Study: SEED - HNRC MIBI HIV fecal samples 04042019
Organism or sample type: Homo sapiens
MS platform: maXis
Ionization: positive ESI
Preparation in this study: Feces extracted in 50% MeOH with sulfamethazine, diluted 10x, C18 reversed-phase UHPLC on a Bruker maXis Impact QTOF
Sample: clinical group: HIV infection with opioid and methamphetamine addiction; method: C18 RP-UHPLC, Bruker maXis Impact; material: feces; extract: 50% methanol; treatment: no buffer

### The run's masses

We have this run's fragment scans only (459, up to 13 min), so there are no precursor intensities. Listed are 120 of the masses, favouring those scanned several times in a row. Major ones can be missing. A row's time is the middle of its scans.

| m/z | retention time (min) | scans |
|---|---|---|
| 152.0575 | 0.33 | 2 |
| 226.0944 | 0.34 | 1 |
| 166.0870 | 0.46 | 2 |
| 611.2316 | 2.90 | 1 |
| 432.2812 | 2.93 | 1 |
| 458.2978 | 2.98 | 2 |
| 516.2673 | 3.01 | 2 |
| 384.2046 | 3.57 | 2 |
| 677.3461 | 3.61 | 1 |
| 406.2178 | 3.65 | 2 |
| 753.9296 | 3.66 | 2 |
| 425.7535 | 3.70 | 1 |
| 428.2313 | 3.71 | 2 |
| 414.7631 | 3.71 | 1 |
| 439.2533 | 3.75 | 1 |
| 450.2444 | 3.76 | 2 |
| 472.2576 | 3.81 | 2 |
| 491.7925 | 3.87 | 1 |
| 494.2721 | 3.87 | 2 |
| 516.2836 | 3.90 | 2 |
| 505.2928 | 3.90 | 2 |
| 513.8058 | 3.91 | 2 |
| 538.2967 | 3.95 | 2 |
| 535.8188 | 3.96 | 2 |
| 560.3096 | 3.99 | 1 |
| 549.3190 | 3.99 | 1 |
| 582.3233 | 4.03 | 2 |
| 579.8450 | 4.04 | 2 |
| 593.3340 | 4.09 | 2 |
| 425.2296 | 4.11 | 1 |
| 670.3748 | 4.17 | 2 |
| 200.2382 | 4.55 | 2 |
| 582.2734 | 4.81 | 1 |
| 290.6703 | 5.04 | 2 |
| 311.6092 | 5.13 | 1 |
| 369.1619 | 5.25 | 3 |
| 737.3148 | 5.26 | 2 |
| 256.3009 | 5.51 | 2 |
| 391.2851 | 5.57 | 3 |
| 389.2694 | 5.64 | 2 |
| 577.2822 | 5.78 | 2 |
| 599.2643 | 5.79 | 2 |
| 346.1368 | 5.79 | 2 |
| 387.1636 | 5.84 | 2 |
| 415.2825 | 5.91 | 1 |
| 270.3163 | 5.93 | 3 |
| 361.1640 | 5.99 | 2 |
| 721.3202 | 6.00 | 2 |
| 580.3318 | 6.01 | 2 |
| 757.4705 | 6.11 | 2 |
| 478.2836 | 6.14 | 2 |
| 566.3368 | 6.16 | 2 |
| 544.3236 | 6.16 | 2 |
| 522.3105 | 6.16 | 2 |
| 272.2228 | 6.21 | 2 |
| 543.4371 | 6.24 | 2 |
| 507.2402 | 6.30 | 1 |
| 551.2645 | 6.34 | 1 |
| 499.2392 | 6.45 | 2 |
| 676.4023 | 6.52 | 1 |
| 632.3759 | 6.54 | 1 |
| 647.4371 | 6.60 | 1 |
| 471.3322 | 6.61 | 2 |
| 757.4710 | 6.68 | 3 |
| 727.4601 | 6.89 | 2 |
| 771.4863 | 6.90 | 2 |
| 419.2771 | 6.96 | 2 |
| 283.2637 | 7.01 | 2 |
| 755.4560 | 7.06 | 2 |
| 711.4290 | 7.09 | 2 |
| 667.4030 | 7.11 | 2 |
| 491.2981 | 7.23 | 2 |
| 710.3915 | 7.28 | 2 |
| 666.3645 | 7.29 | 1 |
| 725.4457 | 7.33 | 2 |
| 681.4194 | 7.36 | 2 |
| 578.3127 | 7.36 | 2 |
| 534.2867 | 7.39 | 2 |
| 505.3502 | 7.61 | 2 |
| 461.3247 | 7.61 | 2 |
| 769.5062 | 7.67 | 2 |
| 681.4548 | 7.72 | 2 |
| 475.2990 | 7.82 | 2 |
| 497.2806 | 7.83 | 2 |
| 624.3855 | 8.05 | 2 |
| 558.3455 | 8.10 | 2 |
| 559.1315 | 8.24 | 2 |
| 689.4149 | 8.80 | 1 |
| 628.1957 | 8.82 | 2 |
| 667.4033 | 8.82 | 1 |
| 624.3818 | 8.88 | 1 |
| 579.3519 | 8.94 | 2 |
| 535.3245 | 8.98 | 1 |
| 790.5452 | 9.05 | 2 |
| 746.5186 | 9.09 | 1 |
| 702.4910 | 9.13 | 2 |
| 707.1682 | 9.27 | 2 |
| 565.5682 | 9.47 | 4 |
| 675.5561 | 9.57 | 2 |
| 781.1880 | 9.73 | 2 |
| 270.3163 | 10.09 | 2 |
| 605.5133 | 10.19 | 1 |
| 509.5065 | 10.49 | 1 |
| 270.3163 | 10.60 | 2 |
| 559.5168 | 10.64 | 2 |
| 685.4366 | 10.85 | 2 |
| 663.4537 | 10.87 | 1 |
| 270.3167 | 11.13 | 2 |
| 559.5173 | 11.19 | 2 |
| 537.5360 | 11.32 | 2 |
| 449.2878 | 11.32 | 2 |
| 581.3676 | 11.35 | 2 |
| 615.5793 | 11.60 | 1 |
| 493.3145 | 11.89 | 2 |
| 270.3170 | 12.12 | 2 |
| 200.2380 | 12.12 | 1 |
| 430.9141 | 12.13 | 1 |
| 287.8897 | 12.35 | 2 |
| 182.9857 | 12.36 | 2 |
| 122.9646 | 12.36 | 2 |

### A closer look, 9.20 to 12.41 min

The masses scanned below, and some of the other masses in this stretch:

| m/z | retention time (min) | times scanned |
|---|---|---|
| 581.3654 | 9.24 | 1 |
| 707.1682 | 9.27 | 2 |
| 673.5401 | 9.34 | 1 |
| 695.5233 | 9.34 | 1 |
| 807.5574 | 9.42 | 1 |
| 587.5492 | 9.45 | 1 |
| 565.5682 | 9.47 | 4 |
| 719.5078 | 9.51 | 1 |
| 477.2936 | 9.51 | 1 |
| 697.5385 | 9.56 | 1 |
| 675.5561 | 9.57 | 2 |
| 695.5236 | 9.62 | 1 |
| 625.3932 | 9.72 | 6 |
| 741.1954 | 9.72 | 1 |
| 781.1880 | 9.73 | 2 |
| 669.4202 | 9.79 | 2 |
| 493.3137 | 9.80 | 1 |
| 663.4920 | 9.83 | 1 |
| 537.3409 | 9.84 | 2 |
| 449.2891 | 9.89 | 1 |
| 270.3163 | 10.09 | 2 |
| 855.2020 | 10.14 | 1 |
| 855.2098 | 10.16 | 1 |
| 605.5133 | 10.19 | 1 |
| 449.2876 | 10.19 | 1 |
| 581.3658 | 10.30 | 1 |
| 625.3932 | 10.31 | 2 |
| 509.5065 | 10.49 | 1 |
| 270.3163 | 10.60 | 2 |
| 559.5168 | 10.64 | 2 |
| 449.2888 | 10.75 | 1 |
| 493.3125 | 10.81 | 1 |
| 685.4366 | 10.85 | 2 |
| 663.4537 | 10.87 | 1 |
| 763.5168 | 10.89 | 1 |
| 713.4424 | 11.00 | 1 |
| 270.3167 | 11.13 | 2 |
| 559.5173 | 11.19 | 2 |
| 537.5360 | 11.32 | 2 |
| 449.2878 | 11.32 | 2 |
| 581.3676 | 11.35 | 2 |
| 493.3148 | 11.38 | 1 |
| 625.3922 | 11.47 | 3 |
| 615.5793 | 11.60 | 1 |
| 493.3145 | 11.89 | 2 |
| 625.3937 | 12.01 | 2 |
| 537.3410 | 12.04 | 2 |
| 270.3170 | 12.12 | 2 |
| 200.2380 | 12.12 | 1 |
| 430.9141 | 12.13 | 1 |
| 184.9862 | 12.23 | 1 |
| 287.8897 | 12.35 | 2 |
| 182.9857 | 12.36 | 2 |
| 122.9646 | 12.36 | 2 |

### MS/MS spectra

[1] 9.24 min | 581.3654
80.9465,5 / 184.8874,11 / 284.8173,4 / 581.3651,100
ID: Composition C30H54NaO9+; not identified further. This ion alone may not settle the call.

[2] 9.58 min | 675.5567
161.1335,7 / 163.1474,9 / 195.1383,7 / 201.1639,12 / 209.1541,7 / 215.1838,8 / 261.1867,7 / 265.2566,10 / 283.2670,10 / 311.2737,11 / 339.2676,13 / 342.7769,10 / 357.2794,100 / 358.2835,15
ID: Composition C42H75O6+; not identified further.
Assigned peaks: 357.2794 C24H37O2+; 339.2676 C24H35O+; 311.2737 C23H35+; 283.2670 C18H35O2+; 261.1867 C17H25O2+; 209.1541 C13H21O2+; 201.1639 C15H21+; 195.1383 C12H19O2+; 161.1335 C12H17+

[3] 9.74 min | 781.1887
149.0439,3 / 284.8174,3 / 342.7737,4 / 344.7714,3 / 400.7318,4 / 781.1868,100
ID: Likely siloxane background ion. A better scan would help confirm this.

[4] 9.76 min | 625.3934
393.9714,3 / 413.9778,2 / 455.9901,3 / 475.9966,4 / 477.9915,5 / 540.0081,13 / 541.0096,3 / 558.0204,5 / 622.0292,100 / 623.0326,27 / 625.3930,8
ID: Composition C32H58NaO10+; not identified further. This ion alone may not settle the call. Much of the strong signal is not assigned to this ion.

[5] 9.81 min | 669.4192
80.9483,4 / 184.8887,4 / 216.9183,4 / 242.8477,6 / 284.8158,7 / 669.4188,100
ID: Ion formula probably C34H62NaO11+. This ion alone may not settle the call.

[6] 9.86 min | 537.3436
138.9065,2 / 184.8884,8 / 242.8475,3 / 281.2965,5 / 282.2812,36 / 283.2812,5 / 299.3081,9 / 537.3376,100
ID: Ion formula probably C28H50NaO8+. This ion alone may not settle the call.

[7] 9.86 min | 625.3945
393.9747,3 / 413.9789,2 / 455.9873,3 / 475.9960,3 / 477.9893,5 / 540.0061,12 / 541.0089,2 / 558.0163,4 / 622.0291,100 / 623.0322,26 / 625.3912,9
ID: Composition C32H58NaO10+; not identified further. This ion alone may not settle the call. Much of the strong signal is not assigned to this ion.

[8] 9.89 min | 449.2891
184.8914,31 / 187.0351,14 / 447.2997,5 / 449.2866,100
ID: Composition C24H42NaO6+; not identified further. This ion alone may not settle the call.

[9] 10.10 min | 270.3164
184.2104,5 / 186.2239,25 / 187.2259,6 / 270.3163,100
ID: Composition C18H40N+; not identified further.
Assigned peaks: 270.3163 C18H40N+ (precursor); 186.2239 C12H28N+ (loss of C6H12)

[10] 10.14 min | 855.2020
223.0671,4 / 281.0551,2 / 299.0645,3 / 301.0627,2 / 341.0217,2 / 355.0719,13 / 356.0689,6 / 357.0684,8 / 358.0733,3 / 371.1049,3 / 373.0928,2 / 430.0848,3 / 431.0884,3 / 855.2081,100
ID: Likely siloxane background ion.

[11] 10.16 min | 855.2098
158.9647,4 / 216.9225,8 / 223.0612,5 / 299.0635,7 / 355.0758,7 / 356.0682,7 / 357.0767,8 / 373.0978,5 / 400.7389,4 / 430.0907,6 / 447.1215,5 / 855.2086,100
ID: Likely siloxane background ion. A better scan would help confirm this.

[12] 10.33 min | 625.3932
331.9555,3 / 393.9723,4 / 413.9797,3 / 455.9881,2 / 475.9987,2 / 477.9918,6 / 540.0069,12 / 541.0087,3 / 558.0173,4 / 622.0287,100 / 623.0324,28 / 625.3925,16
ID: Composition C32H58NaO10+; not identified further. This ion alone may not settle the call. Much of the strong signal is not assigned to this ion.

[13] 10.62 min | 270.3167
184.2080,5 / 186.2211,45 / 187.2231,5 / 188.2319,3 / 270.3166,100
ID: Composition C18H40N+; not identified further. Class: Organonitrogen compounds.
Assigned peaks: 270.3166 C18H40N+ (precursor); 186.2211 C12H28N+ (loss of C6H12); 184.2080 C12H26N+ (loss of C6H14)

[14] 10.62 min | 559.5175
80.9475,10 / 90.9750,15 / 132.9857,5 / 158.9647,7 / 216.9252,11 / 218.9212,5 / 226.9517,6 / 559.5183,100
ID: Likely inorganic or metal-containing ion.

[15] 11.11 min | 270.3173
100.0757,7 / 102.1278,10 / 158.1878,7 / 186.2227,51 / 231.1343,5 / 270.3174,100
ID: Composition C18H40N+; not identified further.
Assigned peaks: 270.3174 C18H40N+ (precursor); 186.2227 C12H28N+ (loss of C6H12); 102.1278 C6H16N+

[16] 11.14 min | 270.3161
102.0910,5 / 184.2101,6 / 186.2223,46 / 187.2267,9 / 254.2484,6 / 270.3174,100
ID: Composition C18H40N+; not identified further.
Assigned peaks: 270.3174 C18H40N+ (precursor); 186.2223 C12H28N+ (loss of C6H12)

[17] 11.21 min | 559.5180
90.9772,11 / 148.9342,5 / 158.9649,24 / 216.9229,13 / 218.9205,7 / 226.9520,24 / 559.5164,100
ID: Likely inorganic or metal-containing ion.

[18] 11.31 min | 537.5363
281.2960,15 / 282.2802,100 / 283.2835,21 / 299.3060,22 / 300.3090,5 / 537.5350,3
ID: Tentatively N-[2-(hexadecanoylamino)ethyl]hexadecanamide, CCCCCCCCCCCCCCCC(=O)NCCNC(=O)CCCCCCCCCCCCCCC or a related isomer (C34H68N2O2, [M+H]+). Class: Fatty Acyls.
Assigned peaks: 537.5350 C34H69N2O2+ (precursor); 299.3060 C18H39N2O+; 282.2802 C18H36NO+; 281.2960 C18H37N2+

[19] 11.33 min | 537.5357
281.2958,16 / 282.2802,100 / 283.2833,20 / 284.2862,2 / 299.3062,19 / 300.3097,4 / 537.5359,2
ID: Tentatively N-[2-(hexadecanoylamino)ethyl]hexadecanamide, CCCCCCCCCCCCCCCC(=O)NCCNC(=O)CCCCCCCCCCCCCCC or a related isomer (C34H68N2O2, [M+H]+). Class: Fatty Acyls.
Assigned peaks: 537.5359 C34H69N2O2+ (precursor); 299.3062 C18H39N2O+; 282.2802 C18H36NO+; 281.2958 C18H37N2+

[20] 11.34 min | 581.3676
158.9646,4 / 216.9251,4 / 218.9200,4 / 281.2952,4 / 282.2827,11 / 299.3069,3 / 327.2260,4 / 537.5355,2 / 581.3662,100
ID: Ion formula probably C30H54NaO9+. This ion alone may not settle the call.

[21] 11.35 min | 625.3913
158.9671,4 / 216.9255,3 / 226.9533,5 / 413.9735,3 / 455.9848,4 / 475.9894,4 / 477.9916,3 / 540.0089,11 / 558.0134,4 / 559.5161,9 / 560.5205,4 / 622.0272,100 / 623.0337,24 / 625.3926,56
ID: Ion formula probably C32H58NaO10+. This ion alone may not settle the call. Much of the strong signal is not assigned to this ion.

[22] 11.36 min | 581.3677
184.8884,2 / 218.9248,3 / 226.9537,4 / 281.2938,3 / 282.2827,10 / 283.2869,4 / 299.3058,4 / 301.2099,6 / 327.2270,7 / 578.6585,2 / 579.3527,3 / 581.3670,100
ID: Composition C30H54NaO9+; not identified further. This ion alone may not settle the call.

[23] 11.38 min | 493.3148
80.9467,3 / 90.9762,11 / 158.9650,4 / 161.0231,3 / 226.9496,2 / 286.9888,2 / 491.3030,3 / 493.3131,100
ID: Composition C26H46NaO7+; not identified further. This ion alone may not settle the call.

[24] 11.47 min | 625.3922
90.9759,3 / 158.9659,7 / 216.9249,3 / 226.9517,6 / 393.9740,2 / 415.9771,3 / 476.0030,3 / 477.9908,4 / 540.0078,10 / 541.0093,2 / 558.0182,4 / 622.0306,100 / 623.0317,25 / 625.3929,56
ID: Composition C32H58NaO10+; not identified further. This ion alone may not settle the call. Much of the strong signal is not assigned to this ion.

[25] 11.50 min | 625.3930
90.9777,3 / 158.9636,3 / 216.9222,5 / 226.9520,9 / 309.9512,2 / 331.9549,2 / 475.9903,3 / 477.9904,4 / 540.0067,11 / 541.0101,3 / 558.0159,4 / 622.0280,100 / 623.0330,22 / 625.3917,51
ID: Composition C32H58NaO10+; not identified further. This ion alone may not settle the call. Much of the strong signal is not assigned to this ion.

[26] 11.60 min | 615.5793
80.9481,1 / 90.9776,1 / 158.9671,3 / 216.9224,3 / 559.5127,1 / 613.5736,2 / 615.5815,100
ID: Likely inorganic or metal-containing ion.

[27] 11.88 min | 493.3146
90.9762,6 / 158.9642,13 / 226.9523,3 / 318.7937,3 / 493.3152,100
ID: Composition C26H46NaO7+; not identified further. This ion alone may not settle the call.

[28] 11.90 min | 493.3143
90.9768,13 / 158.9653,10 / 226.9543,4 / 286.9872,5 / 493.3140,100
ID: Composition C26H46NaO7+; not identified further. This ion alone may not settle the call.

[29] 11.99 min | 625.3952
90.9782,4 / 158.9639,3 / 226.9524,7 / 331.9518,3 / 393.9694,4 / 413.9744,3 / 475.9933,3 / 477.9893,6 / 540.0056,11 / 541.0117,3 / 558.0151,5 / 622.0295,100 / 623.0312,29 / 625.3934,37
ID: Composition C32H58NaO10+; not identified further. This ion alone may not settle the call. Much of the strong signal is not assigned to this ion.

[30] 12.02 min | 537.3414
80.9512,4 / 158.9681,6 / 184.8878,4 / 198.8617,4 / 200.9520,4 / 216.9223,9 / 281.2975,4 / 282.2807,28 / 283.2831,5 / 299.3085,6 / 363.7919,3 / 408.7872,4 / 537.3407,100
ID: Ion formula probably C30H49O8+. A better scan would help confirm this.

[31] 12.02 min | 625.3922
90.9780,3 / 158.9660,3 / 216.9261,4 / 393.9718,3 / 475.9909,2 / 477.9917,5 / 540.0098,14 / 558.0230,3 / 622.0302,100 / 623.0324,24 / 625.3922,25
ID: Composition C32H58NaO10+; not identified further. This ion alone may not settle the call. Much of the strong signal is not assigned to this ion.

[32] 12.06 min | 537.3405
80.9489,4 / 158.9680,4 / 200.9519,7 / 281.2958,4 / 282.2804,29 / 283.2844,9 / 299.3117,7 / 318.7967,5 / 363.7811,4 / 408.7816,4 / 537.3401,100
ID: Ion formula probably C30H49O8+. A better scan would help confirm this.

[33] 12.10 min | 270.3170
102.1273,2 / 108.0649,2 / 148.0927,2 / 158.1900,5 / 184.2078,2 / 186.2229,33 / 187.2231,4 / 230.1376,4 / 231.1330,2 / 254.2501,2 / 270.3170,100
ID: Composition C18H40N+; not identified further. Class: Organonitrogen compounds.
Assigned peaks: 270.3170 C18H40N+ (precursor); 186.2229 C12H28N+ (loss of C6H12); 184.2078 C12H26N+ (loss of C6H14); 158.1900 C10H24N+; 102.1273 C6H16N+

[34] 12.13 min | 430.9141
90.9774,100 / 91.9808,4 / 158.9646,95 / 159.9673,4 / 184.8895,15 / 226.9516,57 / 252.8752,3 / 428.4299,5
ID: Likely salt cluster ion.

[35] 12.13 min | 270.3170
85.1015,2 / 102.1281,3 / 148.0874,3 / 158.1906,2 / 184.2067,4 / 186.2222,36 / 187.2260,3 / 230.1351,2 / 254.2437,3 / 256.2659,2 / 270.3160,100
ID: Composition C18H40N+; not identified further.
Assigned peaks: 270.3160 C18H40N+ (precursor); 186.2222 C12H28N+ (loss of C6H12); 184.2067 C12H26N+ (loss of C6H14); 158.1906 C10H24N+; 102.1281 C6H16N+; 85.1015 C6H13+

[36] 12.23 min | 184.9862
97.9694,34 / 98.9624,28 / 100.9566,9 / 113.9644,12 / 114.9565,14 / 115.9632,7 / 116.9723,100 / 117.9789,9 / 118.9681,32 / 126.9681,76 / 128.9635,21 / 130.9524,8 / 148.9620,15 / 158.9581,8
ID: Likely inorganic or metal-containing ion.

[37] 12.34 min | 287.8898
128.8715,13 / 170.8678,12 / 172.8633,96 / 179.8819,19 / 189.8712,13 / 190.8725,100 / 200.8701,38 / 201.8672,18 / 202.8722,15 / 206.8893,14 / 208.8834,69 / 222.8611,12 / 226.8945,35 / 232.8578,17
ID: Likely inorganic or metal-containing ion.

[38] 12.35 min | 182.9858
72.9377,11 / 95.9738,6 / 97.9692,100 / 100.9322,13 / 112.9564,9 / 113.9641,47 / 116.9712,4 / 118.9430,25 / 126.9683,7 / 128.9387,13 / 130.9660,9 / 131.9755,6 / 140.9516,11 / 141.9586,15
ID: Likely inorganic or metal-containing ion.

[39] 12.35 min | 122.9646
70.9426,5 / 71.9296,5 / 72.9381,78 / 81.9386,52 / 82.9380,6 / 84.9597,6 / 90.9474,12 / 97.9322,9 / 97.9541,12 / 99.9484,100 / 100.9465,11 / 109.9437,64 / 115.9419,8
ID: Likely inorganic or metal-containing ion.

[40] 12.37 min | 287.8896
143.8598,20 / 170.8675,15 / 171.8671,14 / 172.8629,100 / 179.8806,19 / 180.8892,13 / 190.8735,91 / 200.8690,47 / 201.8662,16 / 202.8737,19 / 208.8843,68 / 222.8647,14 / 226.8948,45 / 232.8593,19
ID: Likely inorganic or metal-containing ion.

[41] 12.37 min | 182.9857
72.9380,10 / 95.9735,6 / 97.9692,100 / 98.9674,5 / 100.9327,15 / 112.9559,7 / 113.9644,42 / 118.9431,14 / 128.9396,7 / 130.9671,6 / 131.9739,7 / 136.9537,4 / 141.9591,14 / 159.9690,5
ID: Likely inorganic or metal-containing ion.

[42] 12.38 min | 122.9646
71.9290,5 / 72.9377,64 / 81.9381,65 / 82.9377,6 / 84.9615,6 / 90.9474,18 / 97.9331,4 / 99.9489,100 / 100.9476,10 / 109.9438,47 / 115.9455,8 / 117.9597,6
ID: Likely inorganic or metal-containing ion.

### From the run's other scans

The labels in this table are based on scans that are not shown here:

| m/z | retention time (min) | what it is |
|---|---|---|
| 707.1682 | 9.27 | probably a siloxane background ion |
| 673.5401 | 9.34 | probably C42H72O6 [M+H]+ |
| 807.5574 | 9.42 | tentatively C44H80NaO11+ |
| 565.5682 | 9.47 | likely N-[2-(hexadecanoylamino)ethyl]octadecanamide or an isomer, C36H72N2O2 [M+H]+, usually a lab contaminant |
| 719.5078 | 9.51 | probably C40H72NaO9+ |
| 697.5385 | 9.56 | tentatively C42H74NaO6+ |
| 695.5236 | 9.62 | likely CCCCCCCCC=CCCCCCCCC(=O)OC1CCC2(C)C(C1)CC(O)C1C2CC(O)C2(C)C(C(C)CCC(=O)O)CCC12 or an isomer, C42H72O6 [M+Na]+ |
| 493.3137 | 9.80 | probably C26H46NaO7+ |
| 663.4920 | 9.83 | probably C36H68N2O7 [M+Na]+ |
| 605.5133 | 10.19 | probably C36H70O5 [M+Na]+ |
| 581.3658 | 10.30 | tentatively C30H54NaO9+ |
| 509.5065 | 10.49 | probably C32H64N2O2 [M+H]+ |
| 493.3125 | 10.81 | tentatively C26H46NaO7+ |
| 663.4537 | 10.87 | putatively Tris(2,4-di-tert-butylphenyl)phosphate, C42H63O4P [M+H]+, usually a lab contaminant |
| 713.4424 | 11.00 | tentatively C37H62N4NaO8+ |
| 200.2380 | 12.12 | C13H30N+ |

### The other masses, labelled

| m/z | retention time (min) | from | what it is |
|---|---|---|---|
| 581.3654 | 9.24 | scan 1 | probably C30H54NaO9+ |
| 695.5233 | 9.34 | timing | probably [M+Na]+ of the molecule that gives 673.5401 (C42H72O6) |
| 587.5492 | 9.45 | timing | probably [M+Na]+ of the molecule that gives 565.5682 (likely N-[2-(hexadecanoylamino)ethyl]octadecanamide or an isomer), usually a lab contaminant |
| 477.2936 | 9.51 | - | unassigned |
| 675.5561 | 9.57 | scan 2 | C42H75O6+ |
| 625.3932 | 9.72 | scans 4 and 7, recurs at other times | probably C32H58NaO10+ (the spectrum may be mixed) (perhaps background, or a peak's tail) |
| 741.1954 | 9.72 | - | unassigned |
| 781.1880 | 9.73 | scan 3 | probably a siloxane background ion |
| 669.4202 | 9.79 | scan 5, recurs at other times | tentatively C34H62NaO11+ (perhaps background, or a peak's tail) |
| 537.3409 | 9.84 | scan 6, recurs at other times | tentatively C28H50NaO8+ (perhaps background, or a peak's tail) |
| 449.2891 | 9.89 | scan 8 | probably C24H42NaO6+ |
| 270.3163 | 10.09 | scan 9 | C18H40N+ |
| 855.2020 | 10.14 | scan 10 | probably a siloxane background ion |
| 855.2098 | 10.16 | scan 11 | probably a siloxane background ion |
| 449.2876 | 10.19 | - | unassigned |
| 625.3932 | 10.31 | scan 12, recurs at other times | probably C32H58NaO10+ (the spectrum may be mixed) (perhaps background, or a peak's tail) |
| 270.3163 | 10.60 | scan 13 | C18H40N+ |
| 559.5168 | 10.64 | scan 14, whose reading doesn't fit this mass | unassigned |
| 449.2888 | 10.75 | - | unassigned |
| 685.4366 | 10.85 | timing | probably [M+Na]+ of the molecule that gives 663.4537 (putatively Tris(2,4-di-tert-butylphenyl)phosphate), usually a lab contaminant |
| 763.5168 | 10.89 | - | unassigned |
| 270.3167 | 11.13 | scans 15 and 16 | C18H40N+ |
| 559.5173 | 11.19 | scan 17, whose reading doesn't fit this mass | unassigned |
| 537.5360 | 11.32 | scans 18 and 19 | tentatively N-[2-(hexadecanoylamino)ethyl]hexadecanamide or an isomer, C34H68N2O2 [M+H]+, usually a lab contaminant |
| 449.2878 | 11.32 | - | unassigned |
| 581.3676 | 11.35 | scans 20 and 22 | tentatively C30H54NaO9+ |
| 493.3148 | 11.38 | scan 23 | probably C26H46NaO7+ |
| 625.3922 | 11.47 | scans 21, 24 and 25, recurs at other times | tentatively C32H58NaO10+ (the spectrum may be mixed) (perhaps background, or a peak's tail) |
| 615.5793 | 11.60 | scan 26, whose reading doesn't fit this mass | unassigned |
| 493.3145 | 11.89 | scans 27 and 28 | probably C26H46NaO7+ |
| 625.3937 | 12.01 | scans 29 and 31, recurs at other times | probably C32H58NaO10+ (the spectrum may be mixed) (perhaps background, or a peak's tail) |
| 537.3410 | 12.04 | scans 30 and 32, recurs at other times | tentatively C30H49O8+ (perhaps background, or a peak's tail) |
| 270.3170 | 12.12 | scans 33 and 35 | C18H40N+ |
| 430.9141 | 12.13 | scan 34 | probably a salt cluster ion |
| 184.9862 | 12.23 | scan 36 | probably an inorganic or metal-containing ion |
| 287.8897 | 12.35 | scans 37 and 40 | probably an inorganic or metal-containing ion |
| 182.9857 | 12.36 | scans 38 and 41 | probably an inorganic or metal-containing ion |
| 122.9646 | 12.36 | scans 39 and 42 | probably an inorganic or metal-containing ion |

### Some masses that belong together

- At 9.34 min, 2 masses probably come from one molecule, C42H72O6: 673.5401 [M+H]+ and 695.5233 [M+Na]+.
- At 9.47 min, 2 masses probably come from one molecule, likely N-[2-(hexadecanoylamino)ethyl]octadecanamide or an isomer (C36H72N2O2), usually a lab contaminant: 565.5682 [M+H]+ and 587.5492 [M+Na]+.
- At 10.87 min, 2 masses probably come from one molecule, putatively Tris(2,4-di-tert-butylphenyl)phosphate (C42H63O4P), usually a lab contaminant: 663.4537 [M+H]+ and 685.4366 [M+Na]+.